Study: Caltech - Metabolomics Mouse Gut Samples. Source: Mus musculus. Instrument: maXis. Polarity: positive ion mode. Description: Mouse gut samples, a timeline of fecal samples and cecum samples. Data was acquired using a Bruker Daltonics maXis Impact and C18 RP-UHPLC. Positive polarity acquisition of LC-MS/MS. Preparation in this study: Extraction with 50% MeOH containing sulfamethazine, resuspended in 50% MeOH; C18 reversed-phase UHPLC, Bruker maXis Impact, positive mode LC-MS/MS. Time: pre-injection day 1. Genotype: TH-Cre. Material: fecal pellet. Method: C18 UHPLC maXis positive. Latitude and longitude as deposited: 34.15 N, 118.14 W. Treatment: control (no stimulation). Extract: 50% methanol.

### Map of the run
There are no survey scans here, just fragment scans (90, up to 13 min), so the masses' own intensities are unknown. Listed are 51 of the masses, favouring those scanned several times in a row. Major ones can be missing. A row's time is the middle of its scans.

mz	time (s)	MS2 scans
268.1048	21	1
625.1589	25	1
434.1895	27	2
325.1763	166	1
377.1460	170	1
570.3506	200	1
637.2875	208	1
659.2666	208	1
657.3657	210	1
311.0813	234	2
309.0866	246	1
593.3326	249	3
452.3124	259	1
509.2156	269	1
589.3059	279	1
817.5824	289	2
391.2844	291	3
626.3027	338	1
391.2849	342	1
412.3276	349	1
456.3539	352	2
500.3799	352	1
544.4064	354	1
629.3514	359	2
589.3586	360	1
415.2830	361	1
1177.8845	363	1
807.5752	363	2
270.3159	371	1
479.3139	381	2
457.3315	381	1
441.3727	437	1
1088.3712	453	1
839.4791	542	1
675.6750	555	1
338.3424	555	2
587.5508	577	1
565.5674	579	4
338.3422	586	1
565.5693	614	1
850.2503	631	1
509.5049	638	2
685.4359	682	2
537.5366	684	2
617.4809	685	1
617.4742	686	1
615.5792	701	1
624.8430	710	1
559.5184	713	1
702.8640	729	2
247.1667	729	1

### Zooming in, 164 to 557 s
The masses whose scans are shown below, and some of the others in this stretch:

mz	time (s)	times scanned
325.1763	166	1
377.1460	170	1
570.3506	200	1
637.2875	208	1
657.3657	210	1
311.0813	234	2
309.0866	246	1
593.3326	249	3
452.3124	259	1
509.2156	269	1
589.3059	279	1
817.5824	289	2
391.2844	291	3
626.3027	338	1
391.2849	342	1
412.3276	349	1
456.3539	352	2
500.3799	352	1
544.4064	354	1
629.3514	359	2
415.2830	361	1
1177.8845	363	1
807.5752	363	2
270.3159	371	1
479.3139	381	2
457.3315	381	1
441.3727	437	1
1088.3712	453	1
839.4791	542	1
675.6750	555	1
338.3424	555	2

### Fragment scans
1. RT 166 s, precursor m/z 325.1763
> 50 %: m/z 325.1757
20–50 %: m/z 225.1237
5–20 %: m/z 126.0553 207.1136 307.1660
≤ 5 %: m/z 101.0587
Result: C16H25N2O5+; most likely C16H24N2O5 as [M+H]+. No structure assigned. Confidence 0.85.
Peak formulas, by exact mass: 325.1757 C16H25N2O5+ (precursor); 307.1660 C16H23N2O4+ (loss of H2O); 225.1237 C11H17N2O3+ (loss of C5H8O2); 207.1136 C11H15N2O2+ (loss of C5H10O3); 126.0553 C6H8NO2+ (loss of C10H17NO3); 101.0587 C5H9O2+
Ranked candidates for C16H24N2O5 [M+H]+: CC(C)(C)OC(=O)NC(CO)CNC(=O)OCc1ccccc1: 45%; Z-DAP(BOC)-OL, CC(C)(C)OC(=O)NCC(CO)NC(=O)OCc1ccccc1: 19%; none of these: 36%

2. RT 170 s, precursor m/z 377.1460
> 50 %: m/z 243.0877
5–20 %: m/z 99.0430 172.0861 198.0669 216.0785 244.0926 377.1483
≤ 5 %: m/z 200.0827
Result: C17H20N4O6, seen as [M+H]+. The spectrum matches Riboflavin, Cc1cc2nc3c(=O)[nH]c(=O)nc-3n(CC(O)C(O)C(O)CO)c2cc1C (MSI level 2). Regioisomers cannot be ruled out by MS2.
Peak formulas, by exact mass: 377.1483 C17H21N4O6+ (precursor); 243.0877 C12H11N4O2+ (*n1c2nc(=O)[nH]c(=O)c-2nc2cc(C)c(C)cc21); 200.0827 C11H10N3O+ (loss of C6H11NO5); 198.0669 C11H8N3O+ (loss of C6H13NO5); 172.0861 C10H10N3+

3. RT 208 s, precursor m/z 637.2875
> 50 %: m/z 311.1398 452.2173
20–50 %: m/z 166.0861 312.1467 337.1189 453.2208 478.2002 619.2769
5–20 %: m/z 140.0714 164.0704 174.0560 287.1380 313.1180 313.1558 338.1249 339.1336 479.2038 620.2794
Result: C33H41N4O9+; most likely C33H40N4O9 as [M+H]+. No structure assigned. Confidence 0.94.
Peak formulas, by exact mass: 619.2769 C33H39N4O8+ (loss of H2O); 478.2002 C31H28NO4+; 452.2173 C25H30N3O5+ (loss of C8H11NO4); 339.1336 C19H19N2O4+; 338.1249 C16H20NO7+; 337.1189 C19H17N2O4+; 313.1558 C18H21N2O3+; 313.1180 C17H17N2O4+; 312.1467 C18H20N2O3+•; 311.1398 C18H19N2O3+; 287.1380 C16H19N2O3+; 166.0861 C9H12NO2+; 164.0704 C9H10NO2+; 140.0714 C7H10NO2+
Ranked candidates for C33H40N4O9 [M+H]+: CC1=C(CCC(=O)O)C(=Cc2[nH]c(CC3NC(=O)C(C(O)CO)=C3C)c(C)c2CCC(=O)O)N=C1C=C1NC(=O)C(C)=C1CCO (in silico): 6%; Cc1c(C=O)[nH]c(Cc2[nH]c3c(c2C)C(=O)C(C(=O)O)C3c2[nH]c(CC3NC(=O)C(CO)C3C)c(C)c2CCC(=O)O)c1CCO (in silico): 4%; none of these: 90%

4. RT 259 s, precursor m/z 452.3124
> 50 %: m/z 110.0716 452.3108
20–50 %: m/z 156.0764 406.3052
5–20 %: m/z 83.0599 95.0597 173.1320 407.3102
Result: C24H42N3O5+; most likely C24H41N3O5 as [M+H]+. No structure assigned. Confidence 0.95.
Peak formulas, by exact mass: 452.3108 C24H42N3O5+ (precursor); 406.3052 C23H40N3O3+ (loss of CH2O2); 173.1320 C13H17+; 156.0764 C6H10N3O2+; 110.0716 C5H8N3+; 95.0597 C5H7N2+; 83.0599 C4H7N2+
Ranked candidates for C24H41N3O5 [M+H]+: O=C(O)CCCCCCCCCCCCCCCCC(=O)NC(Cc1cnc[nH]1)C(=O)O (in silico): 12%; O=C(CCCCCCCC1OC1CCCCCCCCO)NC(Cc1cnc[nH]1)C(=O)O (in silico): 4%; none of these: 84%

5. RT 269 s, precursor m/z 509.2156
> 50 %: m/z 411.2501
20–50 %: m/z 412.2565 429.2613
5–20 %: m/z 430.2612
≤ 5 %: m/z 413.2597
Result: C24H38NaO8S+; most likely C24H38O8S as [M+Na]+. No structure assigned. Confidence 0.99.
Peak formulas, by exact mass: 429.2613 C24H38NaO5+ (loss of SO3); 412.2565 C24H37NaO4+•; 411.2501 C24H36NaO4+ (loss of H2O4S)
Ranked candidates for C24H38O8S [M+Na]+: CC(CCC(=O)O)C1CCC2C3C(O)CC4CC(OS(=O)(=O)O)CCC4(C)C3CC(=O)C12C (in silico): 13%; CC(CCC(=O)O)C1CCC2C3C(OS(=O)(=O)O)CC4CC(=O)CCC4(C)C3CC(O)C12C: 13%; CC(CCC(=O)O)C1CCC2C3C(=O)CC4CC(O)CCC4(C)C3CC(OS(=O)(=O)O)C12C (in silico): 3%; none of these: 71%

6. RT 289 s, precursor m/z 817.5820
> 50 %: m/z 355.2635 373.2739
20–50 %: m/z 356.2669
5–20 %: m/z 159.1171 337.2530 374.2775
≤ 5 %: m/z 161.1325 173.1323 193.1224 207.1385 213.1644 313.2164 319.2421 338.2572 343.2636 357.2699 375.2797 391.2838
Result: Ion formula C48H81O10+; adduct and structure open. Confidence 1.00. Class: Steroids and steroid derivatives.
Peak formulas, by exact mass: 373.2739 C24H37O3+; 355.2635 C24H35O2+; 337.2530 C24H33O+; 159.1171 C12H15+

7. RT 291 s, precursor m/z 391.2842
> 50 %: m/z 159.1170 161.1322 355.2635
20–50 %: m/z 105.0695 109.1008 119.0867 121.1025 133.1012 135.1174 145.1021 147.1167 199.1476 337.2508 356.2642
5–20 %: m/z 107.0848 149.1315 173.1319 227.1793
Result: C24H39O4+; most likely C24H38O4 as [M+H]+. No structure assigned. Confidence 0.80.
Peak formulas, by exact mass: 355.2635 C24H35O2+ (loss of 2 H2O); 337.2508 C24H33O+ (loss of 3 H2O); 227.1793 C17H23+ (loss of C7H16O4); 199.1476 C15H19+ (loss of C9H20O4); 173.1319 C13H17+; 161.1322 C12H17+; 159.1170 C12H15+; 149.1315 C11H17+; 147.1167 C11H15+; 145.1021 C11H13+; 135.1174 C10H15+; 133.1012 C10H13+; 109.1008 C8H13+; 107.0848 C8H11+; 105.0695 C8H9+
Ranked candidates: CC(CCC(=O)O)C1CCC2C3CC(=O)C4CC(O)CCC4(C)C3CCC12C as [M+H]+: 16%; 3beta,7beta-Dihydroxychol-5-en-24-oic Acid, CC(CCC(=O)O)C1CCC2C3C(O)C=C4CC(O)CCC4(C)C3CCC12C as [M+H]+: 6%; Muricholic acid, CC(CCC(=O)O)C1CCC2C3C(O)C(O)C4CC(O)CCC4(C)C3CCC12C as [M+H-H2O]+: 4%; 12alpha-hydroxy-3-oxo-5beta-cholan-24-oate, CC(CCC(=O)O)C1CCC2C3CCC4CC(=O)CCC4(C)C3CC(O)C12C as [M+H]+: 4%; none of these: 70%

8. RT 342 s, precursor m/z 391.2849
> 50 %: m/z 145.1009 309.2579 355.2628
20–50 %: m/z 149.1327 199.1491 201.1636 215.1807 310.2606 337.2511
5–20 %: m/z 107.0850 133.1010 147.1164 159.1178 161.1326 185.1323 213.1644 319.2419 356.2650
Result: Putatively 12-Ketolithocholic acid (C24H38O4, [M+H]+): CC(CCC(=O)O)C1CCC2C3CCC4CC(O)CCC4(C)C3CC(=O)C12C.
Peak formulas, by exact mass: 355.2628 C24H35O2+ (loss of 2 H2O); 337.2511 C24H33O+ (loss of 3 H2O); 319.2419 C24H31+; 309.2579 C23H33+; 213.1644 C16H21+ (loss of C8H18O4); 201.1636 C15H21+ (loss of C9H18O4); 199.1491 C15H19+ (loss of C9H20O4); 185.1323 C14H17+; 161.1326 C12H17+; 159.1178 C12H15+; 149.1327 C11H17+; 147.1164 C11H15+; 145.1009 C11H13+; 133.1010 C10H13+; 107.0850 C8H11+

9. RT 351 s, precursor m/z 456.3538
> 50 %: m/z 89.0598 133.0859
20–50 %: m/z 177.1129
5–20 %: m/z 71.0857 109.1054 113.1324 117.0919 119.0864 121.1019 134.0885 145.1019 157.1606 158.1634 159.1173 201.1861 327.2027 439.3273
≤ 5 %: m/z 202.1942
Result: C22H50NO8+; most likely C22H46O8 as [M+NH4]+. No structure assigned. Confidence 0.97.
Peak formulas, by exact mass: 439.3273 C22H47O8+ (loss of NH3); 327.2027 C14H31O8+ (loss of C8H19N); 177.1129 C8H17O4+; 159.1173 C12H15+; 145.1019 C11H13+; 133.0859 C6H13O3+; 121.1019 C9H13+; 119.0864 C9H11+; 117.0919 C6H13O2+; 113.1324 C8H17+; 89.0598 C4H9O2+; 71.0857 C5H11+
Ranked candidates for C22H46O8 [M+NH4]+: CCCCCCCCOCCOCCOCCOCCOCCOCCOCCO: 50%; CCCCC(CC)COCCOCCOCCOCCOCCOCCOCCO: 7%; none of these: 43%

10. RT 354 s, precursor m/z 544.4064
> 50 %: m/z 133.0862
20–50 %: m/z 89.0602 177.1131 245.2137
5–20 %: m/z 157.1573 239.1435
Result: Ion formula C26H58NO10+; adduct and structure open. Confidence 1.00.
Peak formulas, by exact mass: 245.2137 C17H27N+•; 239.1435 C17H19O+; 133.0862 C6H13O3+; 89.0602 C4H9O2+

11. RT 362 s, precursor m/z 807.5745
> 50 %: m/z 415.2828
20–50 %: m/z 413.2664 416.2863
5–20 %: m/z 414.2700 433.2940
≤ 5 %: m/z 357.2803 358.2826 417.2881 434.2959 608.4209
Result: Ion formula C48H80NaO8+; adduct and structure open. Confidence 1.00.

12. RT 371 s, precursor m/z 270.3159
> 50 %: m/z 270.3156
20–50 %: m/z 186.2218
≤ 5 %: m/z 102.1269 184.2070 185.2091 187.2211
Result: Ion formula C18H40N+; adduct and structure open. Confidence 1.00.
Peak formulas, by exact mass: 270.3156 C18H40N+ (precursor); 186.2218 C12H28N+ (loss of C6H12); 102.1269 C6H16N+ (loss of C12H24)

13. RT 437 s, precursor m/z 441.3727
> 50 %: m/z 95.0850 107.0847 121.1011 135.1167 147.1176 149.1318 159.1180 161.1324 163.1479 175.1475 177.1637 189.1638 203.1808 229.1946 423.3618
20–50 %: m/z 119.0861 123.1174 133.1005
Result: Soyaspongenol C, C30H48O2, [M+H]+, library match (level 2). SMILES C12=CCC3C4(C)CCC(O)C(C)(CO)C4CCC3(C)C1(C)CCC1(C)C=CC(C)(C)CC21.
Peak formulas, by exact mass: 423.3618 C30H47O+ (loss of H2O); 229.1946 C17H25+; 189.1638 C14H21+; 177.1637 C13H21+; 175.1475 C13H19+; 163.1479 C12H19+; 161.1324 C12H17+; 149.1318 C11H17+; 147.1176 C11H15+; 135.1167 C10H15+; 133.1005 C10H13+; 123.1174 C9H15+; 121.1011 C9H13+; 119.0861 C9H11+; 107.0847 C8H11+; 95.0850 C7H11+

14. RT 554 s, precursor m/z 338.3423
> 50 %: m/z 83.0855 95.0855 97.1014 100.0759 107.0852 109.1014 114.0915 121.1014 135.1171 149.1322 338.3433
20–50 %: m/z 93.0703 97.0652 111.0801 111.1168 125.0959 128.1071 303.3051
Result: Ion formula C22H44NO+; adduct and structure open. Confidence 1.00. Class: Fatty Acyls.
Peak formulas, by exact mass: 338.3433 C22H44NO+ (precursor); 303.3051 C22H39+ (loss of H2O + NH3); 149.1322 C11H17+; 135.1171 C10H15+; 128.1071 C7H14NO+; 125.0959 C8H13O+; 121.1014 C9H13+; 114.0915 C6H12NO+; 111.1168 C8H15+; 111.0801 C7H11O+; 109.1014 C8H13+; 107.0852 C8H11+; 100.0759 C5H10NO+; 97.1014 C7H13+; 97.0652 C6H9O+; 95.0855 C7H11+; 93.0703 C7H9+; 83.0855 C6H11+

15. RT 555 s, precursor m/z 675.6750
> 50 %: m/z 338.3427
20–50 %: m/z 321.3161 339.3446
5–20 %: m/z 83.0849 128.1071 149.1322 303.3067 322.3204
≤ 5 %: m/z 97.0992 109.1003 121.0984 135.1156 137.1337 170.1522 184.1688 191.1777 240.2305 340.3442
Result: Ion formula C44H87N2O2+; adduct and structure open. Confidence 0.99.
Peak formulas, by exact mass: 338.3427 C22H44NO+; 321.3161 C22H41O+; 149.1322 C11H17+; 128.1071 C7H14NO+; 83.0849 C6H11+

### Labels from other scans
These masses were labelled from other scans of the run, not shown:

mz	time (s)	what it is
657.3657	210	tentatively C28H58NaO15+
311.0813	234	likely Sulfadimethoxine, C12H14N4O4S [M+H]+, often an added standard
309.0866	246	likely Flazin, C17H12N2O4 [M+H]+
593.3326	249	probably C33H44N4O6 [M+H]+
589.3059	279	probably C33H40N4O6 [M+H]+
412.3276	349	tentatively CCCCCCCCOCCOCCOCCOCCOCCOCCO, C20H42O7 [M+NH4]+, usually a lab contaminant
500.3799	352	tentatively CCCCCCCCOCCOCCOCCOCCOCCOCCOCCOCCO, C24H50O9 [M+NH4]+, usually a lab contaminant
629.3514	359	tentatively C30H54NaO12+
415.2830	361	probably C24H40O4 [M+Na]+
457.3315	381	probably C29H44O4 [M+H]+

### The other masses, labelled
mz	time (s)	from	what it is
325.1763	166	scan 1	probably C16H24N2O5 [M+H]+
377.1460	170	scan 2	putatively Riboflavin, C17H20N4O6 [M+H]+
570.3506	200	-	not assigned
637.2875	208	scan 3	probably C33H40N4O9 [M+H]+
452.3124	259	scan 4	probably C24H41N3O5 [M+H]+
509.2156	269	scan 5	probably C24H38O8S [M+Na]+
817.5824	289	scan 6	C48H81O10+
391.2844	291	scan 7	probably C24H38O4 [M+H]+
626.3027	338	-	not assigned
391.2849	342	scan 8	putatively 12-Ketolithocholic acid, C24H38O4 [M+H]+
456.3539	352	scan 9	probably C22H46O8 [M+NH4]+
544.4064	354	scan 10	C26H58NO10+
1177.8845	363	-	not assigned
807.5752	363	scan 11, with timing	probably [2M+Na]+ of the molecule that gives 415.2830 (C24H40O4)
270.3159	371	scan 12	C18H40N+
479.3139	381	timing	probably [M+Na]+ of the molecule that gives 457.3315 (C29H44O4)
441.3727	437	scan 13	putatively Soyaspongenol C, C30H48O2 [M+H]+
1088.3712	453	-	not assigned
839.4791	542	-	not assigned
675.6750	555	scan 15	C44H87N2O2+
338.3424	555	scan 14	C22H44NO+

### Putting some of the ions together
- At 361 s, 2 masses probably come from one molecule, C24H40O4: 415.2830 [M+Na]+ and 807.5752 [2M+Na]+.
- At 381 s, 2 masses probably come from one molecule, C29H44O4: 457.3315 [M+H]+ and 479.3139 [M+Na]+.